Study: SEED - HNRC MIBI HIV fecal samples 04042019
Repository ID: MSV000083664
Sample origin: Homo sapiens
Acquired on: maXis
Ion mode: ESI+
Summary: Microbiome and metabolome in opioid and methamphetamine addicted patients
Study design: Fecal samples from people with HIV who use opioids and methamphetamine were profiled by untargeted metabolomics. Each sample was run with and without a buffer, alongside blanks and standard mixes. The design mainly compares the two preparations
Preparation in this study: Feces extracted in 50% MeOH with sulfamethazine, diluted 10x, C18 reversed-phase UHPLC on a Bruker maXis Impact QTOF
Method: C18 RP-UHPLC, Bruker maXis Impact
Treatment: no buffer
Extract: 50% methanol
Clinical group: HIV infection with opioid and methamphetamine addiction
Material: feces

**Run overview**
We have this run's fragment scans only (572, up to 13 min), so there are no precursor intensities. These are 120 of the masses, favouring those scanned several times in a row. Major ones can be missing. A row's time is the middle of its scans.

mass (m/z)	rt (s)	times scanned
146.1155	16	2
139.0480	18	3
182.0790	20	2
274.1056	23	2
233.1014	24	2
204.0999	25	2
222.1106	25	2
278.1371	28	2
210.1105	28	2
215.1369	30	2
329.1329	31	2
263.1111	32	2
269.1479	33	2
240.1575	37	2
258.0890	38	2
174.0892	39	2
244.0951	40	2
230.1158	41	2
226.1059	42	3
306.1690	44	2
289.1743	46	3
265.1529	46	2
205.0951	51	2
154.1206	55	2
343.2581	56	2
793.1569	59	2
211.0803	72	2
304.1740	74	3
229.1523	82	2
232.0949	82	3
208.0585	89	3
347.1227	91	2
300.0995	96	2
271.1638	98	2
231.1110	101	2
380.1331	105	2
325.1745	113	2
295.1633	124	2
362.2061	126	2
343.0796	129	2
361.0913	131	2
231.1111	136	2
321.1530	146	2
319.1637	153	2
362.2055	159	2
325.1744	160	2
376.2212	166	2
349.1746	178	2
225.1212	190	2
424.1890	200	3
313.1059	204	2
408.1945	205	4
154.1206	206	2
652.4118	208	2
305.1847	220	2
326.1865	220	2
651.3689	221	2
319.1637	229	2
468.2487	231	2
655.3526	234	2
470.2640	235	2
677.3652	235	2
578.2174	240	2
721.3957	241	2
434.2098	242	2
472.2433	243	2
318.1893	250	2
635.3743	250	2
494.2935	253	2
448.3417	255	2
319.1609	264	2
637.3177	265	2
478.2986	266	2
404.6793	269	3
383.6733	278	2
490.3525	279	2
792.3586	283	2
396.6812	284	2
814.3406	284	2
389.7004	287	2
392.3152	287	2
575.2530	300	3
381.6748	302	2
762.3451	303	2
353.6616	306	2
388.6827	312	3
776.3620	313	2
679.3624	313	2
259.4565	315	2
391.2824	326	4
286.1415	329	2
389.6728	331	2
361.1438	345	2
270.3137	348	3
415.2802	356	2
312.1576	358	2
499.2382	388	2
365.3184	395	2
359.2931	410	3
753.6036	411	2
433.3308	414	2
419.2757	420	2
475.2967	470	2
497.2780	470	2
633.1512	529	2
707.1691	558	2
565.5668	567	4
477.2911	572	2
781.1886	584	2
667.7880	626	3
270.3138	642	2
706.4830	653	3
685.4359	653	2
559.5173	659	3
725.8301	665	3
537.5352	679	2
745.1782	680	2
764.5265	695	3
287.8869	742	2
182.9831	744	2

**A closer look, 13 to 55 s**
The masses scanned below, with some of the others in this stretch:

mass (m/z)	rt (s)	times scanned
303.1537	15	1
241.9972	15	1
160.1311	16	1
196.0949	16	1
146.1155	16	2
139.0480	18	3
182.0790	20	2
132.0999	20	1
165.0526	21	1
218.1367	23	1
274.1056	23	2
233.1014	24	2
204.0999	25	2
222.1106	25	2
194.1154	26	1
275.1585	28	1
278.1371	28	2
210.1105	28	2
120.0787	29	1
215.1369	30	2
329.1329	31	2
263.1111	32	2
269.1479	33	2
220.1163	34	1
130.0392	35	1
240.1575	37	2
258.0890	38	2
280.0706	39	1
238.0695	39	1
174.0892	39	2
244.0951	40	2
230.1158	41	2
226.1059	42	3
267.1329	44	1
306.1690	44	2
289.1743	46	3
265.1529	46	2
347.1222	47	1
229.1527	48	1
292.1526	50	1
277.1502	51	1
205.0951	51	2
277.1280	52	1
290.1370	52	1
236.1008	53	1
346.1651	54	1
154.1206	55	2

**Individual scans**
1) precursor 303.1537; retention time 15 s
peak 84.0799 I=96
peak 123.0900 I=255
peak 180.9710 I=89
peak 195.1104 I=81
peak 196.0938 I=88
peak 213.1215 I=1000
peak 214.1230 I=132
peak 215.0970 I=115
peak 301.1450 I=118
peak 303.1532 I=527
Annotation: Precursor loses C6H12O6 to 123.0900. Best ion formula, uncertain: C13H23N2O6+.

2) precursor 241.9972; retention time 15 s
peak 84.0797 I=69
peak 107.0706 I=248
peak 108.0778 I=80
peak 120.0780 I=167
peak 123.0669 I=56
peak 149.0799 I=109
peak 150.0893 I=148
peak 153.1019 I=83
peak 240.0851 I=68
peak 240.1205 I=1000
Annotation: Reads as inorganic or metal-containing ion. A better scan would help confirm this.

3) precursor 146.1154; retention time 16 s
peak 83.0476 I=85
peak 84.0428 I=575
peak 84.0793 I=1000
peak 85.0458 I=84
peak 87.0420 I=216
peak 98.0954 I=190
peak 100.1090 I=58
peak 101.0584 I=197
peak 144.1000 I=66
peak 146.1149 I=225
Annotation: Precursor loses C3H9N to 87.0420. Best ion formula, uncertain: C7H16NO2+.

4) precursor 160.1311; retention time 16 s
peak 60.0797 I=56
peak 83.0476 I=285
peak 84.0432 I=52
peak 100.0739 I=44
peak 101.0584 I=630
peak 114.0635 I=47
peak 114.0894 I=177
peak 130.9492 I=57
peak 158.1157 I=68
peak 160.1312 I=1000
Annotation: Composition C8H18NO2+; not identified further.

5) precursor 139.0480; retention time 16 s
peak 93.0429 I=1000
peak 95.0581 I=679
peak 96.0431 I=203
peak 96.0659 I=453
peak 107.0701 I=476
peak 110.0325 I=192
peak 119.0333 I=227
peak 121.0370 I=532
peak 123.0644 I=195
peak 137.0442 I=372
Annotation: Precursor loses H2O to 121.0370, CO2 to 95.0581, CH2O2 to 93.0429. C6H7N2O2+; most likely C6H6N2O2 as [M+H]+. No structure assigned.

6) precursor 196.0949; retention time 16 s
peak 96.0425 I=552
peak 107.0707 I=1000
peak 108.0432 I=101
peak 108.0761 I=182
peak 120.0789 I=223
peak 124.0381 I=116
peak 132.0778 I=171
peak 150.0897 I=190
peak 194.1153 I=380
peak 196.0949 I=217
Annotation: Composition C10H14NO3+; not identified further.

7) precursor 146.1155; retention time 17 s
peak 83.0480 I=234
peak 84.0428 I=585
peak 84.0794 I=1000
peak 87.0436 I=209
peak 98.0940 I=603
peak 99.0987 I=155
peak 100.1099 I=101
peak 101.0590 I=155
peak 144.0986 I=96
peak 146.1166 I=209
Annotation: Precursor loses CH2O2 to 100.1099. Best ion formula, uncertain: C7H16NO2+.

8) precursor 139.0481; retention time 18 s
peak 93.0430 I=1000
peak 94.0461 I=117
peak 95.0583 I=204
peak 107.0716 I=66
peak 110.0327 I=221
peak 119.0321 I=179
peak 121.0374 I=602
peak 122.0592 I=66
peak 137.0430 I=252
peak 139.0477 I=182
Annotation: Precursor loses H2O to 121.0374, CO2 to 95.0583, CH2O2 to 93.0430. [M+H]+ of C6H6N2O2, probably Urocanic acid, O=C(O)C=Cc1cnc[nH]1. Class: Azoles.
Ranked candidates for C6H6N2O2 [M+H]+: Urocanic acid, O=C(O)C=Cc1cnc[nH]1, p=0.82 | 2-(1H-pyrimidin-6-ylidene)acetic acid, O=C(O)C=C1C=CN=CN1, p=0.06 | something else, p=0.12

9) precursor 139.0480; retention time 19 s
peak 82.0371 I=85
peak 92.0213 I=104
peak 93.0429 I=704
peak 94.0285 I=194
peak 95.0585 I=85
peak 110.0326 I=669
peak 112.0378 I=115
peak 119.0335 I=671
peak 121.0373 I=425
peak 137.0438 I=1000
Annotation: Precursor loses H2O to 121.0373, CH2O2 to 93.0429. C6H7N2O2+; most likely C6H6N2O2 as [M+H]+. No structure assigned. Some main peaks are unassigned, so the spectrum may be mixed.

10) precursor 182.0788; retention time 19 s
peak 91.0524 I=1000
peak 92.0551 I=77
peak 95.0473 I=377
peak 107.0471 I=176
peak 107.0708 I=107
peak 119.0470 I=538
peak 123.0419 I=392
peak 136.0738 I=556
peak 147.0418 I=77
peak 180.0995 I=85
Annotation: Precursor loses CH2O2 to 136.0738, C2H5NO2 to 107.0471. [M+H]+ of C9H11NO3, probably Tyrosine, NC(Cc1ccc(O)cc1)C(=O)O.
Ranked candidates for C9H11NO3 [M+H]+: Tyrosine, NC(Cc1ccc(O)cc1)C(=O)O, p=0.89 | something else, p=0.11

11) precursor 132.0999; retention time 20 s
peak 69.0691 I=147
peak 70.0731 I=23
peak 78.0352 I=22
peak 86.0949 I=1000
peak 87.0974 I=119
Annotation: Precursor loses CH2O2 to 86.0949. [M+H]+ of C6H13NO2; a weak lead is Leucine, CC(C)CC(N)C(=O)O or something close to it. Class: Carboxylic acids and derivatives.

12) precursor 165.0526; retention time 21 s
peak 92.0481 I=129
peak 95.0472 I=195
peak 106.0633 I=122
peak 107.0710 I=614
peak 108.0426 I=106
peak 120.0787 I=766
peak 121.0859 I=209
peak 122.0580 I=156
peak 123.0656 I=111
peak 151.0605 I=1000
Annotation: Comes out with scan 10, and together they fit one molecule, C9H11NO3, as [M+H]+ there and [M+H-NH3]+ here. The ion is then C9H9O3+.

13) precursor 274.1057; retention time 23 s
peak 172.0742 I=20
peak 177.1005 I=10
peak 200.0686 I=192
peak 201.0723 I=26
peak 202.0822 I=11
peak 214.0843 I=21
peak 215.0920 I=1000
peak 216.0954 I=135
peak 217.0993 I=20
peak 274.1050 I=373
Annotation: C15H16NO4+; most likely C15H15NO4 as [M+H]+. No structure assigned.

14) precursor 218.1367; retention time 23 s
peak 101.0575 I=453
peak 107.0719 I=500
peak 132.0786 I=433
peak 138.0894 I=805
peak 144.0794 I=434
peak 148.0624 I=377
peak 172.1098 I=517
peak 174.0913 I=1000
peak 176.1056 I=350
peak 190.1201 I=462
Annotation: Composition C10H20NO4+; not identified further. A better scan would help confirm this.

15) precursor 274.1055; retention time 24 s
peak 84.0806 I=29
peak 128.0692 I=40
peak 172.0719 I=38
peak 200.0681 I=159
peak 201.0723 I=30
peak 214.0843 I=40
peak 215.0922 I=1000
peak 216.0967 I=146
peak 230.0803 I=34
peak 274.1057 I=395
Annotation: C15H16NO4+; most likely C15H15NO4 as [M+H]+. No structure assigned.

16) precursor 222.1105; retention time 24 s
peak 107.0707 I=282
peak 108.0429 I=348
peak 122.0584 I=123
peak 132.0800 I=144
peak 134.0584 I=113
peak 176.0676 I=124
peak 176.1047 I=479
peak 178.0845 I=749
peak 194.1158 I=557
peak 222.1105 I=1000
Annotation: C12H16NO3+; most likely C12H15NO3 as [M+H]+. No structure assigned.

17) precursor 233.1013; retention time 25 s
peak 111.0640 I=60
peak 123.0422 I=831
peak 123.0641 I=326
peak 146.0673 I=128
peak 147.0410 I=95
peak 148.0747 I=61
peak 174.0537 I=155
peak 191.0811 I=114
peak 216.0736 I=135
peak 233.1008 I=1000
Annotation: C11H13N4O2+; most likely C11H12N4O2 as [M+H]+. No structure assigned. Class: Phenols.
Ranked candidates for C11H12N4O2 [M+H]+: 5-[(2,4-diaminopyrimidin-5-yl)methyl]benzene-1,3-diol, Nc1ncc(Cc2cc(O)cc(O)c2)c(N)n1, p=0.46 | 4-[(2,4-diaminopyrimidin-5-yl)methyl]benzene-1,2-diol, Nc1ncc(Cc2ccc(O)c(O)c2)c(N)n1, p=0.09 | something else, p=0.45

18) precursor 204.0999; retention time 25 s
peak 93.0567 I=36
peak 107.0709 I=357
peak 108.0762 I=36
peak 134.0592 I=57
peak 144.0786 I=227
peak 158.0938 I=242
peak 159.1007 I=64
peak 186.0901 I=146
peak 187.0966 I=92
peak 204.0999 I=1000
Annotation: Composition C12H14NO2+; not identified further.

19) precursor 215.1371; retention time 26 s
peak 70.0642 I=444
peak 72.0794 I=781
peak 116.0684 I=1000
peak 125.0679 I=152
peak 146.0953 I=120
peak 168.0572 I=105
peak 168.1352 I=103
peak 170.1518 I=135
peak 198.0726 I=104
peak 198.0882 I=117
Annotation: C10H19N2O3+; most likely C10H18N2O3 as [M+H]+. No structure assigned.

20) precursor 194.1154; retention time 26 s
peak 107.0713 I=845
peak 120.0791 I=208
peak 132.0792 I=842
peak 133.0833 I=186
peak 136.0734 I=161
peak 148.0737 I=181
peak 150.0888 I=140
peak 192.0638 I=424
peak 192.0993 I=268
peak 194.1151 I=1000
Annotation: Composition C11H16NO2+; not identified further. Possibly formed in the source.

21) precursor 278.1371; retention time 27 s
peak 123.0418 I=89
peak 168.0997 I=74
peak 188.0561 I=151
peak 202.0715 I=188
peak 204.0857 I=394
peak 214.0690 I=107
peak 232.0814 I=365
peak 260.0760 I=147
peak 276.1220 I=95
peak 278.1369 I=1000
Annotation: Unassigned.

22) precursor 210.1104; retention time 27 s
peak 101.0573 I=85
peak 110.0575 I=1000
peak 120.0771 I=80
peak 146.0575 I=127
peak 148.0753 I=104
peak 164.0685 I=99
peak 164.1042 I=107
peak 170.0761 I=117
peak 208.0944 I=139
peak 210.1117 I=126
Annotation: Precursor loses CH2O2 to 164.1042. Best ion formula, uncertain: C11H16NO3+. Some main peaks are unassigned, so the spectrum may be mixed.

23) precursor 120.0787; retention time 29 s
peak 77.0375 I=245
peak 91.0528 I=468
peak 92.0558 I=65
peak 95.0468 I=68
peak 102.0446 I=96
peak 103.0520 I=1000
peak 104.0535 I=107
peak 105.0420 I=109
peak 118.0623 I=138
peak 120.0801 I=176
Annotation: Precursor loses NH3 to 103.0520. Low-mass fragments fit 77.0375 C6H5+.

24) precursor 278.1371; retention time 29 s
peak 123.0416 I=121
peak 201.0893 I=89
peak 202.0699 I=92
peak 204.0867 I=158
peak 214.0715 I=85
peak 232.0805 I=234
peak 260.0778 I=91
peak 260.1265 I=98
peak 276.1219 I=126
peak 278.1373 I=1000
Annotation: Precursor loses H2O to 260.1265. Best ion formula, uncertain: C15H20NO4+.

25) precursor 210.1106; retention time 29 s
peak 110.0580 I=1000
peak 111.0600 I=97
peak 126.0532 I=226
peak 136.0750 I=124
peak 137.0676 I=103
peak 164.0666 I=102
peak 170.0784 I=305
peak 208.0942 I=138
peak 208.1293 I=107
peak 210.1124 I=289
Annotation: Best ion formula, uncertain: C11H16NO3+.

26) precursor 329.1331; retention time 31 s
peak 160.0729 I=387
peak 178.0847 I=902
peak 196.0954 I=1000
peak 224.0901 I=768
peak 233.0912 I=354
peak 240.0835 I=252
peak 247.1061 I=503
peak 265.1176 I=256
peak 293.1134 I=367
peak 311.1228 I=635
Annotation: Precursor loses CH2O2 + H2O to 265.1176. C14H21N2O7+; most likely C14H20N2O7 as [M+H]+. No structure assigned.

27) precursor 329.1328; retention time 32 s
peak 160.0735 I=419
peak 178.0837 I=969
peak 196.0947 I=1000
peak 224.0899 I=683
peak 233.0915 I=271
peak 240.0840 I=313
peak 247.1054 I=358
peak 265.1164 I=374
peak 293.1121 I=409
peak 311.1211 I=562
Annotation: C14H21N2O7+; most likely C14H20N2O7 as [M+H]+. No structure assigned.

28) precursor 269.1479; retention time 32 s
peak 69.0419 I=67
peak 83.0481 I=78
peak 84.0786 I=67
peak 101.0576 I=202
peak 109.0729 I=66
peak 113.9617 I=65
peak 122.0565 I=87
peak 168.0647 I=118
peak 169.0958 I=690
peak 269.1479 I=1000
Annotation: Best ion formula, uncertain: C13H21N2O4+. A better scan would help confirm this.
Ranked candidates for C13H21N2O4 [M]+: O=C(O)CCCCn1cc[n+](CCCCC(=O)O)c1 (in silico), p=0.10 | something else, p=0.90

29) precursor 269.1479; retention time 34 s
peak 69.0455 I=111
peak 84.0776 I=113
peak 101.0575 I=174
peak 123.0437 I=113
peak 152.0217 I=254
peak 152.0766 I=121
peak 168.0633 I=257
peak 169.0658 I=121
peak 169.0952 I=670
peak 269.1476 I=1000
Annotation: Best ion formula, uncertain: C13H21N2O4+. A better scan would help confirm this.
Ranked candidates for C13H21N2O4 [M]+: O=C(O)CCCCn1cc[n+](CCCCC(=O)O)c1 (in silico), p=0.10 | something else, p=0.90

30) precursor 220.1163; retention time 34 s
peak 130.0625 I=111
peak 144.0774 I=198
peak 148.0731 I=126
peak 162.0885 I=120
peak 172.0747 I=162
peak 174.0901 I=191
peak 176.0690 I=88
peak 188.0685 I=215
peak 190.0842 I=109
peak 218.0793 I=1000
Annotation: Best ion formula, uncertain: C9H18NO5+. A better scan would help confirm this.

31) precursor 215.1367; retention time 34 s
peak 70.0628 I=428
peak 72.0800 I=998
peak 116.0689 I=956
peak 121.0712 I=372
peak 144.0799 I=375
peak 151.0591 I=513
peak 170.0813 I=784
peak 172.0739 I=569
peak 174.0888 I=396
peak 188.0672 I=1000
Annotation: Composition C10H19N2O3+; not identified further. A better scan would help confirm this.

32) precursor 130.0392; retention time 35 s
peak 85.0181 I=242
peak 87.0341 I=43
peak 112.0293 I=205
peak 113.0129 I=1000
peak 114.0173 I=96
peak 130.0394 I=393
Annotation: Precursor loses NH3 to 113.0129, CH3NO to 85.0181. Ranked ion formulas (unconfirmed): C7H4N3+ 0.13.

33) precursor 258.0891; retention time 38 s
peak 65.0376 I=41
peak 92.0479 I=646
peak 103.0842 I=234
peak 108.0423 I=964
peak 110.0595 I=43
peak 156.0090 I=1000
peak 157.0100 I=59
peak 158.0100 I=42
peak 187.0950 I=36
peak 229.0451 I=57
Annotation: C10H16N3O3S+; most likely C10H15N3O3S as [M+H]+. No structure assigned.

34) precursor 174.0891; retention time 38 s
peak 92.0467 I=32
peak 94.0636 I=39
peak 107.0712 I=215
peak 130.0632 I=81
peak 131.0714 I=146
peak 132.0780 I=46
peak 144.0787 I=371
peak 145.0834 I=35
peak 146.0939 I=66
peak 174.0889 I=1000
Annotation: Composition C11H12NO+; not identified further.
Ranked candidates: C[n+]1cccc(Cc2ccco2)c1 as [M]+ (in silico), p=0.06 | 5-(furan-2-ylmethyl)-2-methylpyridine, Cc1ccc(Cc2ccco2)cn1 as [M+H]+, p=0.04 | something else, p=0.90

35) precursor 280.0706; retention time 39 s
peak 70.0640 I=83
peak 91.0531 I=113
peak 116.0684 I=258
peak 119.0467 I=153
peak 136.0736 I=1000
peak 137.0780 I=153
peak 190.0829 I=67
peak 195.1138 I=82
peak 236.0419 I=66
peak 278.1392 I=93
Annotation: Elutes with scan 33, and the two masses fit one molecule, C10H15N3O3S, as [M+H]+ there and [M+Na]+ here. The ion is then C10H15N3NaO3S+.

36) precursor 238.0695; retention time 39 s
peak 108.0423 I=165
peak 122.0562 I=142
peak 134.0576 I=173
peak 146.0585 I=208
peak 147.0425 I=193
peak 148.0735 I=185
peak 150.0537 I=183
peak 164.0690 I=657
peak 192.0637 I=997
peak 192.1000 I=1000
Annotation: Precursor loses CH2O2 to 192.0637, C2H2O3 to 164.0690. C11H12NO5+; most likely C11H11NO5 as [M+H]+. No structure assigned.

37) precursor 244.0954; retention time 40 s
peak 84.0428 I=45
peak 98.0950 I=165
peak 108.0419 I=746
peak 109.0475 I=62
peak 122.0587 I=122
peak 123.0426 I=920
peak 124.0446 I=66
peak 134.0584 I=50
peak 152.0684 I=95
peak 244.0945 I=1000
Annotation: C14H14NO3+; most likely C14H13NO3 as [M+H]+. No structure assigned.

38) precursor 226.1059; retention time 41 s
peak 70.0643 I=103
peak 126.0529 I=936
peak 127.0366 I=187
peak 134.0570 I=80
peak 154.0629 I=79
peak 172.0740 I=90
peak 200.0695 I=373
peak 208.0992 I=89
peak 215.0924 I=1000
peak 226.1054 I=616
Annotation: Composition C11H16NO4+; not identified further. A better scan would help confirm this.

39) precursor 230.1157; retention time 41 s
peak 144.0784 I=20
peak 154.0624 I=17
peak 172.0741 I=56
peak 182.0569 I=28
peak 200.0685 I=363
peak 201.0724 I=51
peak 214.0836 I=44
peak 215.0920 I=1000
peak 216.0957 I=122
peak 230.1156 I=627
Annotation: C14H16NO2+; most likely C14H15NO2 as [M+H]+. No structure assigned.

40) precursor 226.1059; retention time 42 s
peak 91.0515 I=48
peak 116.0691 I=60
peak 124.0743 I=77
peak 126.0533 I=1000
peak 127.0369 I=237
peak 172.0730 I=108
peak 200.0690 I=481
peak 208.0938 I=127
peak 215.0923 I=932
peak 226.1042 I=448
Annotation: Precursor loses H2O to 208.0938, 3 H2O to 172.0730. C11H16NO4+; most likely C11H15NO4 as [M+H]+. No structure assigned. A better scan would help confirm this.

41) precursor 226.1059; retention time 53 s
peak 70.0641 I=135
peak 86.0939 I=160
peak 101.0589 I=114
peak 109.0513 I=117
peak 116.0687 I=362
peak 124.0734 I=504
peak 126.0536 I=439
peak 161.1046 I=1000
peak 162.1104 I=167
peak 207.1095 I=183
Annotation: Composition C11H16NO4+; not identified further. A better scan would help confirm this.

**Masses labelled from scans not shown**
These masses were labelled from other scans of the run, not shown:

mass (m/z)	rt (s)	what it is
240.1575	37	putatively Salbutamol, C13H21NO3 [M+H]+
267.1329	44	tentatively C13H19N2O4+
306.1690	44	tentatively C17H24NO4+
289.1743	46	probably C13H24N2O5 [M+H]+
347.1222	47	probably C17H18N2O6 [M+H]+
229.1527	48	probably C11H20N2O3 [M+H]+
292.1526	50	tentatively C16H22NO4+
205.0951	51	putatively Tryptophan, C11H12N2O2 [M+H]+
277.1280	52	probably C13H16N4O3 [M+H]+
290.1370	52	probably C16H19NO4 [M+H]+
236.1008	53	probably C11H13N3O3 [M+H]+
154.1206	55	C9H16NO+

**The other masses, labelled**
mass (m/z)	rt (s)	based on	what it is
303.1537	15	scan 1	tentatively C13H23N2O6+
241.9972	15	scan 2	probably an inorganic or metal-containing ion
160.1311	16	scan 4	C8H18NO2+
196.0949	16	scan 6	C10H14NO3+
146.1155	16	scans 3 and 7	tentatively C7H16NO2+
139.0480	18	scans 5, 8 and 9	likely Urocanic acid, C6H6N2O2 [M+H]+
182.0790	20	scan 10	likely Tyrosine, C9H11NO3 [M+H]+
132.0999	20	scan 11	tentatively Leucine or an isomer, C6H13NO2 [M+H]+
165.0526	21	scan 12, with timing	probably [M+H-NH3]+ of the molecule that gives 182.0790 (likely Tyrosine)
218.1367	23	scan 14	probably C10H20NO4+
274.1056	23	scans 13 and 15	probably C15H15NO4 [M+H]+
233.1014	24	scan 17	probably C11H12N4O2 [M+H]+
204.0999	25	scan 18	C12H14NO2+
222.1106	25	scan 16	probably C12H15NO3 [M+H]+
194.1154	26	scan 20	probably C11H16NO2+
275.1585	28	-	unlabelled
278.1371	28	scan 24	tentatively C15H20NO4+
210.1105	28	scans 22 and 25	tentatively C11H16NO3+ (the spectrum may be mixed)
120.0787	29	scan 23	unlabelled
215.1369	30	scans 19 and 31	probably C10H18N2O3 [M+H]+
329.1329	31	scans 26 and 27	probably C14H20N2O7 [M+H]+
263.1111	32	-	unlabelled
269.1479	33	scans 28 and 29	tentatively C13H21N2O4+
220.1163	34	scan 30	tentatively C9H18NO5+
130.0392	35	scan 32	unlabelled
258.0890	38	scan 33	probably C10H15N3O3S [M+H]+
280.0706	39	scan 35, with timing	probably [M+Na]+ of the molecule that gives 258.0890 (C10H15N3O3S)
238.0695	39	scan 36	probably C11H11NO5 [M+H]+
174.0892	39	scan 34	C11H12NO+
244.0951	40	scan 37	probably C14H13NO3 [M+H]+
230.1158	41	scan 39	probably C14H15NO2 [M+H]+
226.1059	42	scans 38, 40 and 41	probably C11H15NO4 [M+H]+
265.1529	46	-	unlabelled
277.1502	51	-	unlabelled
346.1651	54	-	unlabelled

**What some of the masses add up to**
- At 20 s, 2 masses probably come from one molecule, likely Tyrosine (C9H11NO3): 182.0790 [M+H]+ and 165.0526 [M+H-NH3]+.
- At 38 s, 2 masses probably come from one molecule, C10H15N3O3S: 258.0890 [M+H]+ and 280.0706 [M+Na]+.